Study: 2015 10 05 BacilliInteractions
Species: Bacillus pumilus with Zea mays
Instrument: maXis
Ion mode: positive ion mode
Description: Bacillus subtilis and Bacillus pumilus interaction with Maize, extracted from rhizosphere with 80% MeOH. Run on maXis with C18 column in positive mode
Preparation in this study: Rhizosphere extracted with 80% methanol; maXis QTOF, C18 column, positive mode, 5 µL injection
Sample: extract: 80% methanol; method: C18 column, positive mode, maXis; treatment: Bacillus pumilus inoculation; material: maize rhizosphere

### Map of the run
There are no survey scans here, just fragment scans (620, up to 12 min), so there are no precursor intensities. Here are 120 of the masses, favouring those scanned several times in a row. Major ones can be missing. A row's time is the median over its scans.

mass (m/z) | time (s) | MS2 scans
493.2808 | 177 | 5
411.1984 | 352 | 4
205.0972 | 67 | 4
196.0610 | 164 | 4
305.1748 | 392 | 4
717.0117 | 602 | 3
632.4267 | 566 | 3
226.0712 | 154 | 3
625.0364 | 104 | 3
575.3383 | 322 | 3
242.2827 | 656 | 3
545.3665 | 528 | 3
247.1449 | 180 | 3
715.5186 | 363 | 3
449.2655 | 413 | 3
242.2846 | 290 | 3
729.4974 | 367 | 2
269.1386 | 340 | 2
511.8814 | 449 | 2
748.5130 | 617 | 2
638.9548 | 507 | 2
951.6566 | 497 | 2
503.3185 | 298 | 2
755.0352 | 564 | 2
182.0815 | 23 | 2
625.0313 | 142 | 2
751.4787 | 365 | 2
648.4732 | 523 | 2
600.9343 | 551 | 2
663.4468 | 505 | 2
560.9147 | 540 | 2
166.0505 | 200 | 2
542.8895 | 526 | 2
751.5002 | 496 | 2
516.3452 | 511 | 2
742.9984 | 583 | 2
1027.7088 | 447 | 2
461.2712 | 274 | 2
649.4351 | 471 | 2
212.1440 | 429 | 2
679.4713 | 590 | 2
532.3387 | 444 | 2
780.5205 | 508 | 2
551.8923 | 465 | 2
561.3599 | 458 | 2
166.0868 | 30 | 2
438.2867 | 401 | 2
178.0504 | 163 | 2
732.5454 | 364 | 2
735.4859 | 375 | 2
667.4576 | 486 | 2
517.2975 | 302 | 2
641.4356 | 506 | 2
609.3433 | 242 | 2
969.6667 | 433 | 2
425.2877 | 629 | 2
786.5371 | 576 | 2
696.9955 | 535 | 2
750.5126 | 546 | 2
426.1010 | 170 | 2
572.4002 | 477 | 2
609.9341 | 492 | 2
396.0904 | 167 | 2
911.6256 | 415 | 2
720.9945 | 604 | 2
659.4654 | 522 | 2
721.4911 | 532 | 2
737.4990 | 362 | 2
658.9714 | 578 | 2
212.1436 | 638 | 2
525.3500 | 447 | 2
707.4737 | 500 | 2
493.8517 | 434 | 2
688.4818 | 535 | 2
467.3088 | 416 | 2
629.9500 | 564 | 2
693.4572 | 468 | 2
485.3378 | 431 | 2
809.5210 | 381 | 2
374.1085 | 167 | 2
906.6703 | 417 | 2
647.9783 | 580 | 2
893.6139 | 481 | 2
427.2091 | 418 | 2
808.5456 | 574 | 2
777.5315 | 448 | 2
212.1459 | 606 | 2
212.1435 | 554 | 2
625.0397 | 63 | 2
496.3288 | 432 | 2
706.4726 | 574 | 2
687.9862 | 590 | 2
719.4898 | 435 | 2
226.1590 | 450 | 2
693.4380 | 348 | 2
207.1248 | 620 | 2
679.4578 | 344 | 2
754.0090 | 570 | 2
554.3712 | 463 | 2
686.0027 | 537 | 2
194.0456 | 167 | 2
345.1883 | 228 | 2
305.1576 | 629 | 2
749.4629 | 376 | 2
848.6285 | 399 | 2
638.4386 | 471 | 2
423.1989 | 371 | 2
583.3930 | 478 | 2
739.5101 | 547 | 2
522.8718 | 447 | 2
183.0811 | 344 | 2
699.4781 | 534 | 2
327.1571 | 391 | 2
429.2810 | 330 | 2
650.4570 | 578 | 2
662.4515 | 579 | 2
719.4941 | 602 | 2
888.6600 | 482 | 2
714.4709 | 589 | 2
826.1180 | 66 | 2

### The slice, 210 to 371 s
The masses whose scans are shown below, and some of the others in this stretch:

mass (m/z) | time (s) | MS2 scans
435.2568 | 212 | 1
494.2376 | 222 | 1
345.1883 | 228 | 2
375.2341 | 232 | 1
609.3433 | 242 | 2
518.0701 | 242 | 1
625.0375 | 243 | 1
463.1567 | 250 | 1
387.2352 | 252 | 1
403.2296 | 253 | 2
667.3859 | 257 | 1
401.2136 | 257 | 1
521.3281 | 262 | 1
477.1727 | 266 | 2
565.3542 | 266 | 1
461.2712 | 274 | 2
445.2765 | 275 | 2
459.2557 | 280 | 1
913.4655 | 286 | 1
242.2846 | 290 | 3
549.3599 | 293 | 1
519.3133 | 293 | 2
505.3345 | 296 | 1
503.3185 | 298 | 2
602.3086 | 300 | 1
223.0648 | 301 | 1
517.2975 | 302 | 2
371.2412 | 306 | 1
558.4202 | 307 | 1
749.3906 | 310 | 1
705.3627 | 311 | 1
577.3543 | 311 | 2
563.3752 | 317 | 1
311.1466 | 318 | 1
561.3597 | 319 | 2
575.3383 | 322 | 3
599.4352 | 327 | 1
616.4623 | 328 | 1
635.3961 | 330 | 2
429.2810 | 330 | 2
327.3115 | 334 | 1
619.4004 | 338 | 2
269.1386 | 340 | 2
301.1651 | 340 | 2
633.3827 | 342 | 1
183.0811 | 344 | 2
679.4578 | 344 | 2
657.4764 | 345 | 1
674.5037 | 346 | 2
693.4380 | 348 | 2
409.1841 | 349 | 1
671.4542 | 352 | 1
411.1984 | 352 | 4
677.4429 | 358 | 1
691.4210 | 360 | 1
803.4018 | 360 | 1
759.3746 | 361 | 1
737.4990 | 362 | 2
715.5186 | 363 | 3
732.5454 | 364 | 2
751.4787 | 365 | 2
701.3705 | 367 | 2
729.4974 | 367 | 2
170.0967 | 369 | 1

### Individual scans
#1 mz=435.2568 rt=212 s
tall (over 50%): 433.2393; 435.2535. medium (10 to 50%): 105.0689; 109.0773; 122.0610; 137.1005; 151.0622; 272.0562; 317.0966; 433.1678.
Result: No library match. Formula: undetermined. By mass alone: 122.0610 C7H8NO+, 109.0773 C6H9N2+.

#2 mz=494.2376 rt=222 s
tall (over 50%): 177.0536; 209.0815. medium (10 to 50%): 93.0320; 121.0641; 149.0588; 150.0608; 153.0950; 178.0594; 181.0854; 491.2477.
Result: Tentative composition C25H36NO9+. (p = 0.60)

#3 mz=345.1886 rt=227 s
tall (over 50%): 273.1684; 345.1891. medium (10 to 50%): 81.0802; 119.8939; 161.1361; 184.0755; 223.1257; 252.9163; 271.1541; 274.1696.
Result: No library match. Formula: undetermined.

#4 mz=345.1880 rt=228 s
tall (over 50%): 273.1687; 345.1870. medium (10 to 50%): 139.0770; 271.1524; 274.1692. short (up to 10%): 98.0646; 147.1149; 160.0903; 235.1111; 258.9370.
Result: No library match. Formula: undetermined.

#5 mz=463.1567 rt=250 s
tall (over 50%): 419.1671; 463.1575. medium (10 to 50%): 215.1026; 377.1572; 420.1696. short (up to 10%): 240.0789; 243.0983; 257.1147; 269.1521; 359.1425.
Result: Tentative composition C21H28NaO10+. (p = 0.55)

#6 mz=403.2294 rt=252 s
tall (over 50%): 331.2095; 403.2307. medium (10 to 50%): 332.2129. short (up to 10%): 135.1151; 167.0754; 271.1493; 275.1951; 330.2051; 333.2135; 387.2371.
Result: Tentative composition C18H36NaO8+. A better scan would help confirm this. (p = 0.89)

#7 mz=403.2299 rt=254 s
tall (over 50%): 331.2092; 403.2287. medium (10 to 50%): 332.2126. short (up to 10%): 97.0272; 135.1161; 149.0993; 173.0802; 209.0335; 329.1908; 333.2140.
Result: Tentative composition C18H36NaO8+. A better scan would help confirm this. (p = 0.89)

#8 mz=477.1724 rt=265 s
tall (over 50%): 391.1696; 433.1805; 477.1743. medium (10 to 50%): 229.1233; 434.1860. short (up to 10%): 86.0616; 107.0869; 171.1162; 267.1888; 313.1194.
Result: Tentative composition C22H30NaO10+. (p = 0.63)

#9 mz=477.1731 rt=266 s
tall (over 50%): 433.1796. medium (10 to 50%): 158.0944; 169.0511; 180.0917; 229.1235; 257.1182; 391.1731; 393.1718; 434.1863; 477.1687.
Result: Tentative composition C22H30NaO10+.

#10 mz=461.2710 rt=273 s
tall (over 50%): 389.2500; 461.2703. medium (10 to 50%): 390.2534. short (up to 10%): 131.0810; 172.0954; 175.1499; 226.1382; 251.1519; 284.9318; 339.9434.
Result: Ion C21H42NaO9+, likely [M+Na]+ of C21H42O9; structure open. A better scan would help confirm this. (p = 0.72).
Possible structures for C21H42O9 [M+Na]+ (probability): CC(O)COC(C)COC(C)COC(C)COC(C)COC(C)COCCC(=O)O 17%; CC(O)COC(C)COC(C)COC(C)COC(C)COC(C)COC(C)C(=O)O (in silico) 8%; none of these 75%

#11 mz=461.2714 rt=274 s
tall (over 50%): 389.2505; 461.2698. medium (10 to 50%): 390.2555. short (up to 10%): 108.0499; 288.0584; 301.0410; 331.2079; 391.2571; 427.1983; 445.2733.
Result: Ion C21H42NaO9+, likely [M+Na]+ of C21H42O9; structure open. A better scan would help confirm this. (p = 0.73).
Possible structures for C21H42O9 [M+Na]+ (probability): CC(O)COC(C)COC(C)COC(C)COC(C)COC(C)COCCC(=O)O 17%; CC(O)COC(C)COC(C)COC(C)COC(C)COC(C)COC(C)C(=O)O (in silico) 8%; none of these 75%

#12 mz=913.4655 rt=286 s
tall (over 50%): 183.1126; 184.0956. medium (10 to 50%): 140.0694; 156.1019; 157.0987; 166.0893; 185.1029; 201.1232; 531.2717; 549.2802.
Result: Tentative composition C48H69N2O15+. (p = 0.74)

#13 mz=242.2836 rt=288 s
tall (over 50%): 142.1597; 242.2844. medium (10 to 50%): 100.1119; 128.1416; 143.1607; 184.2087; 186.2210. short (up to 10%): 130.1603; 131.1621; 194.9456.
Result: Composition C16H36N+; not identified further. A better scan would help confirm this. (p = 0.95)

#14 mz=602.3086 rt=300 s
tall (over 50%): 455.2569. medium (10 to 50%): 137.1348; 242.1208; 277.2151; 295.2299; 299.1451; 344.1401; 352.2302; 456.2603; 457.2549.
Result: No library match. Formula: undetermined.

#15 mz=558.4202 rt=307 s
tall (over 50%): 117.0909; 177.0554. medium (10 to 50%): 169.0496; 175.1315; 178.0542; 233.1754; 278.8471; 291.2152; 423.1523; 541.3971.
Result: Tentative composition C27H60NO10+. (p = 0.53).
Possible structures for C27H56O10 [M+NH4]+ (probability): PPG (9), CC(O)COC(C)COC(C)COC(C)COC(C)COC(C)COC(C)COC(C)COC(C)CO 20%; none of these 80%

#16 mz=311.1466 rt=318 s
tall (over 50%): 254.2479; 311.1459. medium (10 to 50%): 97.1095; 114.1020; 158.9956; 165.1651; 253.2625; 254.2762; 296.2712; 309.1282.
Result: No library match. Formula: undetermined. By mass alone: 114.1020 C5H12N3+.

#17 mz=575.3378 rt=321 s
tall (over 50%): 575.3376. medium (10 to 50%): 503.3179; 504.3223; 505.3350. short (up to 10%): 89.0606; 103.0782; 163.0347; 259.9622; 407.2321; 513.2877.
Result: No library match. Formula: undetermined. By mass alone: 89.0606 C4H9O2+. Often a marker: 89.0606 (polyethylene glycol unit); isomers are possible.

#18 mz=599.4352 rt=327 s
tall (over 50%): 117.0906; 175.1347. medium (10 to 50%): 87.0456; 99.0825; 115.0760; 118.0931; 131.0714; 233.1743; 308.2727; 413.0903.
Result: [M+H]+ of C30H62O11; best candidate, uncertain: PPG (10), CC(O)COC(C)COC(C)COC(C)COC(C)COC(C)COC(C)COC(C)COC(C)COC(C)CO. Much of the strong signal is not assigned to this ion.

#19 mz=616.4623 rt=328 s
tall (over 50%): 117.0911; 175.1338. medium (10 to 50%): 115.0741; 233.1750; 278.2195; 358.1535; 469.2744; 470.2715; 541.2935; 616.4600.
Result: Elutes with scan 18, and together they fit one molecule, C30H62O11, as [M+H]+ there and [M+NH4]+ here. That would make the ion C30H66NO11+.

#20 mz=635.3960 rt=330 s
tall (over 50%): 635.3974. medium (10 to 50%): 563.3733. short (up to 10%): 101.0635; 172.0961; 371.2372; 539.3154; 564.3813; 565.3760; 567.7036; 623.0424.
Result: Tentative composition C30H60NaO12+. This ion alone may not settle the call. (p = 0.79)

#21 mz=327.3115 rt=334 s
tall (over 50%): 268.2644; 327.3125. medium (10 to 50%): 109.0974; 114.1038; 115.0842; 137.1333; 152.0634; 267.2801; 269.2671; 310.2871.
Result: Ion C18H39N4O+, likely [M+H]+ of C18H38N4O; structure open. (p = 0.74).
Possible structures for C18H38N4O [M+H]+ (probability): N-[4-(diaminomethylideneamino)butyl]tridecanamide, CCCCCCCCCCCCC(=O)NCCCCNC(=N)N (in silico) 9%; 5-(diaminomethylideneamino)-N-dodecylpentanamide, CCCCCCCCCCCCNC(=O)CCCCN=C(N)N 8%; N-[3-(diaminomethylideneamino)propyl]tetradecanamide, CCCCCCCCCCCCCC(=O)NCCCN=C(N)N 7%; none of these 76%

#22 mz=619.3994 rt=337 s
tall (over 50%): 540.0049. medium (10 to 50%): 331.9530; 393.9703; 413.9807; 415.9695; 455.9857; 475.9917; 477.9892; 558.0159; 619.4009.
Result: Tentative composition C30H60NaO11+. Much of the strong signal is not assigned to this ion.

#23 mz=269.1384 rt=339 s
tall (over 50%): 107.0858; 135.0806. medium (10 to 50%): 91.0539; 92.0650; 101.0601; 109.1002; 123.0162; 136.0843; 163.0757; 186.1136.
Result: Tentative composition C14H21O5+. (p = 0.56)

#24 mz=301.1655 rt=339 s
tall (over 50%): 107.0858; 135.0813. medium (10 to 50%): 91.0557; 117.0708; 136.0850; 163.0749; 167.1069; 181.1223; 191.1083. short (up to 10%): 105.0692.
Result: Ion C15H25O6+, likely [M+H]+ of C15H24O6; structure open. (p = 0.95)

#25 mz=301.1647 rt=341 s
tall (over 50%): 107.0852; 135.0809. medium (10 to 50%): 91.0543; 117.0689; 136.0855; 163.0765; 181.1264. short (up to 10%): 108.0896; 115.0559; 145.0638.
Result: Ion C15H25O6+, likely [M+H]+ of C15H24O6; structure open. (p = 0.94)

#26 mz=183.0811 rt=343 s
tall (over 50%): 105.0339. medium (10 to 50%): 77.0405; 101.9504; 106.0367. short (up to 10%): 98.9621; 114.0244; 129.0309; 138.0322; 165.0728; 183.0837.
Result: [M+H]+ of C13H10O, probably Benzophenone, O=C(c1ccccc1)c1ccccc1. A better scan would help confirm this. (p = 0.81).
Possible structures for C13H10O [M+H]+ (probability): Benzophenone, O=C(c1ccccc1)c1ccccc1 81%; none of these 19%

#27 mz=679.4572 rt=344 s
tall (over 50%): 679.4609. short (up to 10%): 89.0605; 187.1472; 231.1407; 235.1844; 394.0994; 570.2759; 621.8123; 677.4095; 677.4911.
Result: Tentative composition C33H68NaO12+. This ion alone may not settle the call.

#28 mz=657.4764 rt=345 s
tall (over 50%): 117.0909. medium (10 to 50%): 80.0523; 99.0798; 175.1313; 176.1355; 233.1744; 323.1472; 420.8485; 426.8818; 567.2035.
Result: [M+H]+ of C33H68O12, probably PPG (11), CC(O)COC(C)COC(C)COC(C)COC(C)COC(C)COC(C)COC(C)COC(C)COC(C)COC(C)CO. (p = 0.85).
Possible structures for C33H68O12 [M+H]+ (probability): PPG (11), CC(O)COC(C)COC(C)COC(C)COC(C)COC(C)COC(C)COC(C)COC(C)COC(C)COC(C)CO 85%; none of these 15%

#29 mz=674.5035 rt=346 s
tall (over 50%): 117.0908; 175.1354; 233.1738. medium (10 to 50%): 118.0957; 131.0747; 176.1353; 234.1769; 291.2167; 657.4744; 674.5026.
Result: Elutes with scan 28, and together they fit one molecule, C33H68O12, as [M+H]+ there and [M+NH4]+ here. The ion is then C33H72NO12+.

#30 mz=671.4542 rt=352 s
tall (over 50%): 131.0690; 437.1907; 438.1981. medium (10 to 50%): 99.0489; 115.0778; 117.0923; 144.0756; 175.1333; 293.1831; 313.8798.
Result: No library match. Formula: undetermined. By mass alone: 117.0923 C6H13O2+.

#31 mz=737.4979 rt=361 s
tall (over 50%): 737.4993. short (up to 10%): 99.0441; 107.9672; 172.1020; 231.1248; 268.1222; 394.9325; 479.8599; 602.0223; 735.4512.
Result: Tentative composition C36H74NaO13+. This ion alone may not settle the call.

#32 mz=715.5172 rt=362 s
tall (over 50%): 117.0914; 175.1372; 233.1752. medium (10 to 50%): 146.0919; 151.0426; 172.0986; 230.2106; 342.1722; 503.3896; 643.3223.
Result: Tentative composition C36H75O13+. A better scan would help confirm this.

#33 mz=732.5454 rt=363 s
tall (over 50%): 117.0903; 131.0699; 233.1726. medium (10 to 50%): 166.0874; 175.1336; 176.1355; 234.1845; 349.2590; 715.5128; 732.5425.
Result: [M+NH4]+ of C36H74O13; a weak lead is PPG (12), CC(O)COC(C)COC(C)COC(C)COC(C)COC(C)COC(C)COC(C)COC(C)COC(C)COC(C)COC(C)CO or something close to it. (p = 0.63).
Possible structures for C36H74O13 [M+NH4]+ (probability): PPG (12), CC(O)COC(C)COC(C)COC(C)COC(C)COC(C)COC(C)COC(C)COC(C)COC(C)COC(C)COC(C)CO 45%; CCCCCCCCCCCCOCCOCCOCCOCCOCCOCCOCCOCCOCCOCCOCCOCCO 3%; none of these 52%

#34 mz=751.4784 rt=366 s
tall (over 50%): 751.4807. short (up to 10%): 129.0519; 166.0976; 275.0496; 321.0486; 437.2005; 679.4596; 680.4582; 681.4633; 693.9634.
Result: Tentative composition C36H72NaO14+. This ion alone may not settle the call.

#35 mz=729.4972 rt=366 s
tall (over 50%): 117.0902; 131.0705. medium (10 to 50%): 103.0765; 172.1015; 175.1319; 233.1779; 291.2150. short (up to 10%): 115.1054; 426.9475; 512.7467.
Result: Tentative composition C36H73O14+. (p = 0.55).
Possible structures for C36H72O14 [M+H]+ (probability): CC(O)COC(C)COC(C)COC(C)COC(C)COC(C)COC(C)COC(C)COC(C)COC(C)COC(C)COCCC(=O)O 22%; none of these 78%

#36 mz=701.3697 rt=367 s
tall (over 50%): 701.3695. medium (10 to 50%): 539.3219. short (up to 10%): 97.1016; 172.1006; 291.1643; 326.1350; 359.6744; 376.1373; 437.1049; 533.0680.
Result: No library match. Formula: undetermined. Precursor loses C6H10O5 to 539.3219. By mass alone: 97.1016 C7H13+.

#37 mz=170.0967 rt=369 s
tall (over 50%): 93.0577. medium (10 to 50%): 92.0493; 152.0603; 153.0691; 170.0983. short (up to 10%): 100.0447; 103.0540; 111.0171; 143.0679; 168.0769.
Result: Composition C12H12N+; not identified further. A better scan would help confirm this. (p = 0.98)

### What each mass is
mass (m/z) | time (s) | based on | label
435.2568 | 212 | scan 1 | no label
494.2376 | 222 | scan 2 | tentatively C25H36NO9+
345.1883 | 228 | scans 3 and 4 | no label
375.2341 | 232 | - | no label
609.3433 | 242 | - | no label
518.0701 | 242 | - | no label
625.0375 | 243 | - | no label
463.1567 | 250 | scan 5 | tentatively C21H28NaO10+
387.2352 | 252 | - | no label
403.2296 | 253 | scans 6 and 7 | tentatively C18H36NaO8+
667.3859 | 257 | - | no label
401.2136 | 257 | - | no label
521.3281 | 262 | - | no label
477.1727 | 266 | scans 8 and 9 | tentatively C22H30NaO10+
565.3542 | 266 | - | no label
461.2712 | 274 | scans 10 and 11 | probably C21H42O9 [M+Na]+
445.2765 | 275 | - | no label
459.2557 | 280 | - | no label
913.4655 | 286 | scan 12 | tentatively C48H69N2O15+
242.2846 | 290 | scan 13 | probably C16H36N+
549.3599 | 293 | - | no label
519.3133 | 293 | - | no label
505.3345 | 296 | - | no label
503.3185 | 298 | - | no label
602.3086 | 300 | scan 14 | no label
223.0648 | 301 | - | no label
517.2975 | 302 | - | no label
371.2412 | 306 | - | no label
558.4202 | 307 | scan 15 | tentatively C27H60NO10+
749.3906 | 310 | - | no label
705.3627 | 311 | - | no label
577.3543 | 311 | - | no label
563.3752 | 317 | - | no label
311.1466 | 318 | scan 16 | no label
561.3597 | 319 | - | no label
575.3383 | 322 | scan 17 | no label
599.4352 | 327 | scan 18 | tentatively PPG (10), C30H62O11 [M+H]+ (the spectrum may be mixed), usually a lab contaminant
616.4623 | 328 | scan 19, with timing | probably [M+NH4]+ of the molecule that gives 599.4352 (tentatively PPG (10)), usually a lab contaminant
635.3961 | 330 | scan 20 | tentatively C30H60NaO12+
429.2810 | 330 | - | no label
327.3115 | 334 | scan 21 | probably C18H38N4O [M+H]+
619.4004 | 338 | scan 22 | tentatively C30H60NaO11+ (the spectrum may be mixed)
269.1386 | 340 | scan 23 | tentatively C14H21O5+
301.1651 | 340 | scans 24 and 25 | probably C15H24O6 [M+H]+
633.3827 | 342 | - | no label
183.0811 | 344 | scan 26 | likely Benzophenone, C13H10O [M+H]+, usually a lab contaminant
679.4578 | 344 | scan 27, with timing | probably [M+Na]+ of the molecule that gives 657.4764 (likely PPG (11)), usually a lab contaminant
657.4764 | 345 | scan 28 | likely PPG (11), C33H68O12 [M+H]+, usually a lab contaminant
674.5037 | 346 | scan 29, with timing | probably [M+NH4]+ of the molecule that gives 657.4764 (likely PPG (11)), usually a lab contaminant
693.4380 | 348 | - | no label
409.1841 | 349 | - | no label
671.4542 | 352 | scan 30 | no label
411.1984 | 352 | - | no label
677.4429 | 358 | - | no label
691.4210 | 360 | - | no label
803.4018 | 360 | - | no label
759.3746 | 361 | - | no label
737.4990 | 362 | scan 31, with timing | probably [M+Na]+ of the molecule that gives 732.5454 (tentatively PPG (12) or an isomer), usually a lab contaminant
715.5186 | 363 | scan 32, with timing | probably [M+H]+ of the molecule that gives 732.5454 (tentatively PPG (12) or an isomer), usually a lab contaminant
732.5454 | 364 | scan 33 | tentatively PPG (12) or an isomer, C36H74O13 [M+NH4]+, usually a lab contaminant
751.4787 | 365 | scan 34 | tentatively C36H72NaO14+
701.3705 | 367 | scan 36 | no label
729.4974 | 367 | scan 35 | tentatively C36H73O14+
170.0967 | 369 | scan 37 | probably C12H12N+

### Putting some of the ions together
- At 327 s, 2 masses probably come from one molecule, tentatively PPG (10) (C30H62O11), usually a lab contaminant: 599.4352 [M+H]+ and 616.4623 [M+NH4]+.
- At 345 s, 3 masses probably come from one molecule, likely PPG (11) (C33H68O12), usually a lab contaminant: 657.4764 [M+H]+, 679.4578 [M+Na]+ and 674.5037 [M+NH4]+.
- At 364 s, 3 masses probably come from one molecule, tentatively PPG (12) or an isomer (C36H74O13), usually a lab contaminant: 732.5454 [M+NH4]+, 715.5186 [M+H]+ and 737.4990 [M+Na]+.